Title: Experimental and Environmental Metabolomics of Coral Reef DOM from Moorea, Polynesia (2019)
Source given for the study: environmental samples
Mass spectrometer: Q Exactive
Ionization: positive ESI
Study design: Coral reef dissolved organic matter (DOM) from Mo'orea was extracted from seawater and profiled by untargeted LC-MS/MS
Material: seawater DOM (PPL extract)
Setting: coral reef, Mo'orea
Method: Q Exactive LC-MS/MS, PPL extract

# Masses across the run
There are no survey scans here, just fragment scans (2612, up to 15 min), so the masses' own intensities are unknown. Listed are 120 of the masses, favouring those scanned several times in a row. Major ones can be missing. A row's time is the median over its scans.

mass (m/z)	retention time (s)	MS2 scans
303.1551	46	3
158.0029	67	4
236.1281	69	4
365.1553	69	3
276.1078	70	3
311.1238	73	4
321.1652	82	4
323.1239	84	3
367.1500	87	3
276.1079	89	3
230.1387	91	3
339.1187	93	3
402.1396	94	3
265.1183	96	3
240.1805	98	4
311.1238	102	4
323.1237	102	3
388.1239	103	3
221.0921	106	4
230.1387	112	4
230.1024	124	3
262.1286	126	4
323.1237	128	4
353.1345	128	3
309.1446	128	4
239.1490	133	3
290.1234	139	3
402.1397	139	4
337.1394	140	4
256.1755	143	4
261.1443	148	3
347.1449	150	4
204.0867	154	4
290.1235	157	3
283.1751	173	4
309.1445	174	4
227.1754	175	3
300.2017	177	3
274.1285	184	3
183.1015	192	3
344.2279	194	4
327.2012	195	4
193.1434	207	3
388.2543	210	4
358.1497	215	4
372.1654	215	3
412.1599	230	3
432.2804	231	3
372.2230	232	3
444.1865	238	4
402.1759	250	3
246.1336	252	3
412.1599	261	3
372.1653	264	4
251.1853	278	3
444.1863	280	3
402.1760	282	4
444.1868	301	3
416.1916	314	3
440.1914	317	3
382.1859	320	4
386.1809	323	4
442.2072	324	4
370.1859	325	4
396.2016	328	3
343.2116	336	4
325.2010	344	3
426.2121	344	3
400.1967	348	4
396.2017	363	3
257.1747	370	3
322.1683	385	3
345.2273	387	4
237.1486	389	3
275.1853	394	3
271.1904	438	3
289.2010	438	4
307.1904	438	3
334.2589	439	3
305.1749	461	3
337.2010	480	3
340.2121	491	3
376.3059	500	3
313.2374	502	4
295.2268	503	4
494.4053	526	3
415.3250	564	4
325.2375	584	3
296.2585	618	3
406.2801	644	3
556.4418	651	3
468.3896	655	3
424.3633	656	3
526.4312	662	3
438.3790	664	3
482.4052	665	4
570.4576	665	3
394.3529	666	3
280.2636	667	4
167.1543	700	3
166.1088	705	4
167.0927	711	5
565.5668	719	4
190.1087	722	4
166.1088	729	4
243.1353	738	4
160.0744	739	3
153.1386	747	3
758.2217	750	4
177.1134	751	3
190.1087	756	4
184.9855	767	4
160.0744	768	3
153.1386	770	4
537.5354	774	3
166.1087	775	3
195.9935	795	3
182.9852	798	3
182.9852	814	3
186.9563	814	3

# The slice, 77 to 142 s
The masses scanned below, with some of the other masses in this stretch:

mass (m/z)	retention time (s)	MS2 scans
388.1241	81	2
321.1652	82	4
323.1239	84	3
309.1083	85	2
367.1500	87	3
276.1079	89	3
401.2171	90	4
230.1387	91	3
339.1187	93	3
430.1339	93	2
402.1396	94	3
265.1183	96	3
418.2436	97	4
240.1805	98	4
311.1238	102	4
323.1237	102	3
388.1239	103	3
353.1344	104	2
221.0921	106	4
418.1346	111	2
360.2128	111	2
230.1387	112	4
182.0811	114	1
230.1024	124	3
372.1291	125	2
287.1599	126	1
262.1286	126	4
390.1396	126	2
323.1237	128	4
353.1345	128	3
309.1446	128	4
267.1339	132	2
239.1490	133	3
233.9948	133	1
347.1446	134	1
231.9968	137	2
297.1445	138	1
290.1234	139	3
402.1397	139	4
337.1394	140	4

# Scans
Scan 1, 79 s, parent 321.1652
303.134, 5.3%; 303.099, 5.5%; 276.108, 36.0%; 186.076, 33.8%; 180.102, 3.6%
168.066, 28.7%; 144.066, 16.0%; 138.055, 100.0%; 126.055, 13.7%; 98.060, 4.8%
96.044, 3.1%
Composition C13H25N2O7+; not identified further.
Peak assignments: 98.060 C5H8NO+; 126.055 C6H8NO2+; 138.055 C7H8NO2+; 144.066 C6H10NO3+; 168.066 C8H10NO3+; 186.076 C8H12NO4+; 276.108 C11H18NO7+ (loss of C2H7N)

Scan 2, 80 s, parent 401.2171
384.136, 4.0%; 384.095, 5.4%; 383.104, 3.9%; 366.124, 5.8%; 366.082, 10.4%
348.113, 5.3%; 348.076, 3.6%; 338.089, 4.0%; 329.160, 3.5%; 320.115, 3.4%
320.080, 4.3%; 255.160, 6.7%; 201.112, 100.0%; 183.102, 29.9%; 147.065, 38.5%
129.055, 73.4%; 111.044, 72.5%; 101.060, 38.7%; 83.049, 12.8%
Composition C20H33O8+; not identified further.
Peak assignments: 83.049 C5H7O+; 101.060 C5H9O2+; 111.044 C6H7O2+; 129.055 C6H9O3+; 147.065 C6H11O4+; 183.102 C10H15O3+; 201.112 C10H17O4+; 255.160 C14H23O4+

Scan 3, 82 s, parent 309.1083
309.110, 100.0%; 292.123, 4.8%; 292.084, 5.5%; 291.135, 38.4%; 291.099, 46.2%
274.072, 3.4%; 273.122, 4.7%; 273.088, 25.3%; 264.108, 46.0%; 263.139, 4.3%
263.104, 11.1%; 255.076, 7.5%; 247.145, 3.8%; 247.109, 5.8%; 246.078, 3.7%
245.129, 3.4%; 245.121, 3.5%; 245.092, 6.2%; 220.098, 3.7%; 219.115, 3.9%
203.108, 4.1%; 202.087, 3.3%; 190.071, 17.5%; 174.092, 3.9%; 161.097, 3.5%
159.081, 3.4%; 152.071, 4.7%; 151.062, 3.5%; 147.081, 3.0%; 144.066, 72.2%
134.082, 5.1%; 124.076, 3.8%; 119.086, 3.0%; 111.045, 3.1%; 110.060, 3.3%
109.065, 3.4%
Composition C14H17N2O6+; not identified further.
Peak assignments: 109.065 C7H9O+; 110.060 C6H8NO+; 111.045 C6H7O2+; 119.086 C9H11+; 124.076 C7H10NO+; 134.082 C5H12NO3+; 144.066 C6H10NO3+; 147.081 C10H11O+; 152.071 C8H10NO2+; 159.081 C11H11O+; 161.097 C11H13O+; 174.092 C11H12NO+; 190.071 C7H12NO5+; 202.087 C12H12NO2+; 203.108 C13H15O2+; 245.092 C13H13N2O3+ (loss of CH2O2 + H2O); 255.076 C14H11N2O3+ (loss of 3 H2O); 273.088 C14H13N2O4+ (loss of 2 H2O); 274.072 C14H12NO5+ (loss of H2O + NH3); 291.099 C14H15N2O5+ (loss of H2O); 309.110 precursor

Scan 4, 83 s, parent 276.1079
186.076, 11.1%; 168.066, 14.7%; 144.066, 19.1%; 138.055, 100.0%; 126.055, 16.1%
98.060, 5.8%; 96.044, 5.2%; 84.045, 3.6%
Composition C11H18NO7+; not identified further.
Peak assignments: 96.044 C5H6NO+; 98.060 C5H8NO+; 126.055 C6H8NO2+; 138.055 C7H8NO2+; 144.066 C6H10NO3+; 168.066 C8H10NO3+; 186.076 C8H12NO4+ (loss of C3H6O3)

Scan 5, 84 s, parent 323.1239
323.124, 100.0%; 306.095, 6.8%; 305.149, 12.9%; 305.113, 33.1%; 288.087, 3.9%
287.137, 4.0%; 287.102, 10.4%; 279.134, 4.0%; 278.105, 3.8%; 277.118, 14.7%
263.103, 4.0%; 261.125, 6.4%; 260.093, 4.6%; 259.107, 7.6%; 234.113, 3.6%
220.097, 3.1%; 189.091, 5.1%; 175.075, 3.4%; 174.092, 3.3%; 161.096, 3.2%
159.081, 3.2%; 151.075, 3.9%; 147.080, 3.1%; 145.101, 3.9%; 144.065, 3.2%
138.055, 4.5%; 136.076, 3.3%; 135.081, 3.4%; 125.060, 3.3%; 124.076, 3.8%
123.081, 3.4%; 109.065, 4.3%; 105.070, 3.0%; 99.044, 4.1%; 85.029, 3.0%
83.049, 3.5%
Composition C15H19N2O6+; not identified further.
Peak assignments: 83.049 C5H7O+; 85.029 C4H5O2+; 99.044 C5H7O2+; 105.070 C8H9+; 109.065 C7H9O+; 123.081 C8H11O+; 124.076 C7H10NO+; 125.060 C7H9O2+; 135.081 C9H11O+; 136.076 C8H10NO+; 138.055 C7H8NO2+; 144.065 C6H10NO3+; 145.101 C11H13+; 147.080 C10H11O+; 151.075 C9H11O2+; 159.081 C11H11O+; 161.096 C11H13O+; 174.092 C11H12NO+; 175.075 C11H11O2+; 189.091 C12H13O2+; 220.097 C12H14NO3+; 234.113 C13H16NO3+ (loss of C2H3NO3); 259.107 C14H15N2O3+ (loss of CH2O2 + H2O); 260.093 C14H14NO4+ (loss of CH5NO2); 263.103 C13H15N2O4+ (loss of C2H4O2); 277.118 C14H17N2O4+ (loss of CH2O2); 279.134 C14H19N2O4+ (loss of CO2); 287.102 C15H15N2O4+ (loss of 2 H2O); 288.087 C15H14NO5+ (loss of H2O + NH3); 305.113 C15H17N2O5+ (loss of H2O); 323.124 precursor

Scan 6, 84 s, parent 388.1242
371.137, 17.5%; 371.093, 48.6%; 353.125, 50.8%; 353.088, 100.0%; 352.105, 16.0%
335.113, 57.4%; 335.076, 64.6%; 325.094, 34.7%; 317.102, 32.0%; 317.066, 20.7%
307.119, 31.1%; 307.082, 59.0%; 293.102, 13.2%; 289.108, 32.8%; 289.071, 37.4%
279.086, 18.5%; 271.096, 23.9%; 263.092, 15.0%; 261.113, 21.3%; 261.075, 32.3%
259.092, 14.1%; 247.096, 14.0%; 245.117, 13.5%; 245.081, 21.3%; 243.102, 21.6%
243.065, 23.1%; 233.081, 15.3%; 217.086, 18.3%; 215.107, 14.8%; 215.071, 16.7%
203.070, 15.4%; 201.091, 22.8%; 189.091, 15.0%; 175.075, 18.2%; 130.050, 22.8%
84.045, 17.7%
Composition C16H22NO10+; not identified further.
Peak assignments: 175.075 C11H11O2+; 189.091 C12H13O2+; 201.091 C13H13O2+; 203.070 C12H11O3+; 215.071 C13H11O3+; 215.107 C14H15O2+; 217.086 C13H13O3+; 233.081 C13H13O4+; 243.065 C14H11O4+; 243.102 C15H15O3+; 245.081 C14H13O4+; 245.117 C15H17O3+; 247.096 C14H15O4+; 261.113 C15H17O4+; 263.092 C14H15O5+; 279.086 C14H15O6+; 289.071 C15H13O6+; 293.102 C15H17O6+ (loss of CH5NO4); 307.082 C15H15O7+; 317.066 C16H13O7+; 335.076 C16H15O8+ (loss of 2 H2O + NH3); 353.088 C16H17O9+ (loss of H2O + NH3)

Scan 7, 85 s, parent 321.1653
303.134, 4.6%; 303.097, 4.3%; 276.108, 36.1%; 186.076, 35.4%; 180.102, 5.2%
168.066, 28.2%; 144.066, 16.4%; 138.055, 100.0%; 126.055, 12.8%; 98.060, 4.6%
Composition C13H25N2O7+; not identified further.
Peak assignments: 98.060 C5H8NO+; 126.055 C6H8NO2+; 138.055 C7H8NO2+; 144.066 C6H10NO3+; 168.066 C8H10NO3+; 180.102 C10H14NO2+; 186.076 C8H12NO4+; 276.108 C11H18NO7+ (loss of C2H7N)

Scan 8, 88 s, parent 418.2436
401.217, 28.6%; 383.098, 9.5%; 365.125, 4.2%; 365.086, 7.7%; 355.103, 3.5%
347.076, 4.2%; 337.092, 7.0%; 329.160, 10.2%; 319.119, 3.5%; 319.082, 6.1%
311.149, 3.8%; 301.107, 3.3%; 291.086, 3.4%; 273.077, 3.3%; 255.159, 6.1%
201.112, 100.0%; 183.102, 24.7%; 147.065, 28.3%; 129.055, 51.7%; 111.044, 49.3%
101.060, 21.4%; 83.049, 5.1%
Composition C20H36NO8+; not identified further.
Peak assignments: 83.049 C5H7O+; 101.060 C5H9O2+; 111.044 C6H7O2+; 129.055 C6H9O3+; 147.065 C6H11O4+; 183.102 C10H15O3+; 201.112 C10H17O4+; 255.159 C14H23O4+; 329.160 C16H25O7+ (loss of C4H11NO); 401.217 C20H33O8+ (loss of NH3)

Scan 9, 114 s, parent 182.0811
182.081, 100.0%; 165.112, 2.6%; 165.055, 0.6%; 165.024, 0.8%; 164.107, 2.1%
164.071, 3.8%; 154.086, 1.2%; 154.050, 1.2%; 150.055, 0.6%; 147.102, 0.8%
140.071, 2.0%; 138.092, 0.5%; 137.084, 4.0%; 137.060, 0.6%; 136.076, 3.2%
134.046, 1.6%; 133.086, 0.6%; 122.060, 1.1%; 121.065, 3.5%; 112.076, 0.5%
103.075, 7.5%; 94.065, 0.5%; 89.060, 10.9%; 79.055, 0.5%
Composition C9H12NO3+; not identified further.
Peak assignments: 79.055 C6H7+; 89.060 C4H9O2+ (loss of C5H3NO); 94.065 C6H8N+ (loss of C3H4O3); 112.076 C6H10NO+ (loss of C3H2O2); 121.065 C8H9O+ (loss of CH3NO2); 122.060 C7H8NO+ (loss of C2H4O2); 136.076 C8H10NO+ (loss of CH2O2); 137.060 C8H9O2+ (loss of CH3NO); 137.084 C8H11NO+•; 138.092 C8H12NO+ (loss of CO2); 140.071 C7H10NO2+ (loss of C2H2O); 150.055 C8H8NO2+ (loss of CH4O); 154.050 C7H8NO3+ (loss of C2H4); 154.086 C8H12NO2+ (loss of CO); 164.071 C9H10NO2+ (loss of H2O); 165.055 C9H9O3+ (loss of NH3); 182.081 precursor

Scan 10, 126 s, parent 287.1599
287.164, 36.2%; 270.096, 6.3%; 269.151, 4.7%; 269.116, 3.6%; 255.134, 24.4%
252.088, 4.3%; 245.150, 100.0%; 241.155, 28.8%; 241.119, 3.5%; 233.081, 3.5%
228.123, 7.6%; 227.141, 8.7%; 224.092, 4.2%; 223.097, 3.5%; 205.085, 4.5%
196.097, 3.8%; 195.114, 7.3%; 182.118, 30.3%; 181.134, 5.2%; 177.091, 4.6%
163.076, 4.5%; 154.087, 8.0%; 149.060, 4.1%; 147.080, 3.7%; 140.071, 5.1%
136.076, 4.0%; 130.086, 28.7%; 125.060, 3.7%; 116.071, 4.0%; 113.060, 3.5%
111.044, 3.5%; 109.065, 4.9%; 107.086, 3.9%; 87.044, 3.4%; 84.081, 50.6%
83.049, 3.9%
C13H23N2O5+; most likely C13H22N2O5 as [M+H]+. No structure assigned.
Peak assignments: 84.081 C5H10N+; 109.065 C7H9O+; 130.086 C6H12NO2+; 136.076 C8H10NO+; 140.071 C7H10NO2+; 149.060 C9H9O2+; 154.087 C8H12NO2+; 163.076 C10H11O2+; 177.091 C11H13O2+; 181.134 C10H17N2O+; 182.118 C10H16NO2+; 205.085 C12H13O3+; 224.092 C11H14NO4+; 228.123 C11H18NO4+ (loss of C2H5NO); 241.155 C12H21N2O3+ (loss of CH2O2); 245.150 C11H21N2O4+ (loss of C2H2O); 255.134 C12H19N2O4+ (loss of CH4O)

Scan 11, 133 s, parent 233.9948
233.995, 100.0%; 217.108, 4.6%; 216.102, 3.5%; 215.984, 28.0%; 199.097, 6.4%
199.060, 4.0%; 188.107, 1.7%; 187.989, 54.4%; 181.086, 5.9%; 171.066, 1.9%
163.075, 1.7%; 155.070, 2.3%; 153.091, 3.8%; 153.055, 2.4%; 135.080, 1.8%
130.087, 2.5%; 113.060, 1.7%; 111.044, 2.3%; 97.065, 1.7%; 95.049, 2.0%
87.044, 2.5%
Mass differences fit H2O to 215.984, CH2O2 to 187.989.

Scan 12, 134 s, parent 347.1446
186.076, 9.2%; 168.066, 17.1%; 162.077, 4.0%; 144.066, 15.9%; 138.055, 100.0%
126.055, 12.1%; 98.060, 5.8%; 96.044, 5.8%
[M+H-H2O]+ of C14H24N2O9; best candidate, uncertain: (NAM)-A, CC(=O)NC1C(O)OC(CO)C(O)C1OC(C)C(=O)NC(C)C(=O)O. Likely class: Organooxygen compounds.
Chance of each structure for C14H24N2O9 [M+H-H2O]+: (NAM)-A, CC(=O)NC1C(O)OC(CO)C(O)C1OC(C)C(=O)NC(C)C(=O)O (0.51); something else (0.49)
Peak assignments: 96.044 C5H6NO+; 98.060 C5H8NO+; 126.055 C6H8NO2+; 138.055 C7H8NO2+; 144.066 C6H10NO3+; 168.066 C8H10NO3+; 186.076 C8H12NO4+

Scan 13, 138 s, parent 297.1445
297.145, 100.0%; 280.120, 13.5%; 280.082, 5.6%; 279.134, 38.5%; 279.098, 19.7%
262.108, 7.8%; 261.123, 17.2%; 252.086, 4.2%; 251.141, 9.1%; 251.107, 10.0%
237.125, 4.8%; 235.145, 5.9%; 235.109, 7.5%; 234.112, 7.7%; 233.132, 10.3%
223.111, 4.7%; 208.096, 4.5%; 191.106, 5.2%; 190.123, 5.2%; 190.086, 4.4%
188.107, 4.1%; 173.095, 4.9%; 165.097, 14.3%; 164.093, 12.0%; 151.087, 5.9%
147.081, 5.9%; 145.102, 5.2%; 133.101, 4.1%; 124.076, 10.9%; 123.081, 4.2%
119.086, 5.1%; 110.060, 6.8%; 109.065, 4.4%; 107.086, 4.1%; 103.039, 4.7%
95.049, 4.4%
Composition C14H21N2O5+; not identified further.
Peak assignments: 95.049 C6H7O+; 103.039 C4H7O3+; 107.086 C8H11+; 109.065 C7H9O+; 110.060 C6H8NO+; 119.086 C9H11+; 123.081 C8H11O+; 124.076 C7H10NO+; 133.101 C10H13+; 145.102 C11H13+; 147.081 C10H11O+; 151.087 C8H11N2O+; 173.095 C12H13O+; 188.107 C12H14NO+; 190.086 C11H12NO2+; 190.123 C12H16NO+; 234.112 C13H16NO3+ (loss of CH5NO2); 235.145 C13H19N2O2+ (loss of CH2O3); 261.123 C14H17N2O3+ (loss of 2 H2O); 262.108 C14H16NO4+ (loss of H2O + NH3); 279.134 C14H19N2O4+ (loss of H2O); 297.145 precursor

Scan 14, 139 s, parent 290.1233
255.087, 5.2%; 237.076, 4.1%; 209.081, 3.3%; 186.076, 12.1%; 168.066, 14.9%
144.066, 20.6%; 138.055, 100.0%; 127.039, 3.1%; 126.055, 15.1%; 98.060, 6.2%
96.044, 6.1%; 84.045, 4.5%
Composition C12H20NO7+; not identified further.
Peak assignments: 84.045 C4H6NO+; 96.044 C5H6NO+; 98.060 C5H8NO+; 126.055 C6H8NO2+; 138.055 C7H8NO2+; 144.066 C6H10NO3+; 168.066 C8H10NO3+; 186.076 C8H12NO4+; 237.076 C12H13O5+ (loss of 2 H2O + NH3); 255.087 C12H15O6+ (loss of H2O + NH3)

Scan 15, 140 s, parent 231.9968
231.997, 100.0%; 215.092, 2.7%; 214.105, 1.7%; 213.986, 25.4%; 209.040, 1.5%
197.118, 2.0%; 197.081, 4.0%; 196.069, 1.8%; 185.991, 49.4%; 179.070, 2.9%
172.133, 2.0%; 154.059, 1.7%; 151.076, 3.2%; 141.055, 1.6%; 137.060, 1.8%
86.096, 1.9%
Ion formula probably C8H11BrNO2+.
Peak assignments: 185.991 C7H9BrN+ (loss of CH2O2); 213.986 C8H9BrNO+ (loss of H2O); 231.997 precursor

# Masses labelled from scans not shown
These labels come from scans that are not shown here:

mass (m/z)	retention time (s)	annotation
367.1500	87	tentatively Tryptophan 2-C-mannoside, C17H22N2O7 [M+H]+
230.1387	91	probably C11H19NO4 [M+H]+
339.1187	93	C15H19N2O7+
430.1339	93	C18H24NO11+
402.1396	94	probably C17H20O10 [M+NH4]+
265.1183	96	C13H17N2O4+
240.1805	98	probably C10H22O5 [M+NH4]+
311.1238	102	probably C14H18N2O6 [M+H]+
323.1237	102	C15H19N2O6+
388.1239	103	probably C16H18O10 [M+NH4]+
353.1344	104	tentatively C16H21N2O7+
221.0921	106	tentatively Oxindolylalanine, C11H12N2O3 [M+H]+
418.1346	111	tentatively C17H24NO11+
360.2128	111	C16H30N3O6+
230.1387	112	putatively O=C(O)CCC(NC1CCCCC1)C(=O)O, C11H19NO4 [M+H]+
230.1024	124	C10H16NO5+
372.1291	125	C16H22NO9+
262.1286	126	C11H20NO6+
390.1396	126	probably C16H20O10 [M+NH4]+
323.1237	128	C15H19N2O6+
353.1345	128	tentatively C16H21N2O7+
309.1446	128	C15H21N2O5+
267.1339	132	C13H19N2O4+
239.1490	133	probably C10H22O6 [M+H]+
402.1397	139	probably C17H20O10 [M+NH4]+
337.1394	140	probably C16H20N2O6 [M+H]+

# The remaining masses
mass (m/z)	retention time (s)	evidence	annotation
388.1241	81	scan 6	C16H22NO10+
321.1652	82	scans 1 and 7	C13H25N2O7+
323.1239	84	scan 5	C15H19N2O6+
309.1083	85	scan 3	C14H17N2O6+
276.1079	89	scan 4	C11H18NO7+
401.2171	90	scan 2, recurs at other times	C20H33O8+ (perhaps background, or a peak's tail)
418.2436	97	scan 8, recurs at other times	C20H36NO8+ (perhaps background, or a peak's tail)
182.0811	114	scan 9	C9H12NO3+
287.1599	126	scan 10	probably C13H22N2O5 [M+H]+
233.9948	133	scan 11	unlabelled
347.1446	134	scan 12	tentatively (NAM)-A, C14H24N2O9 [M+H-H2O]+
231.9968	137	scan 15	tentatively C8H11BrNO2+
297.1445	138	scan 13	C14H21N2O5+
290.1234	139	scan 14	C12H20NO7+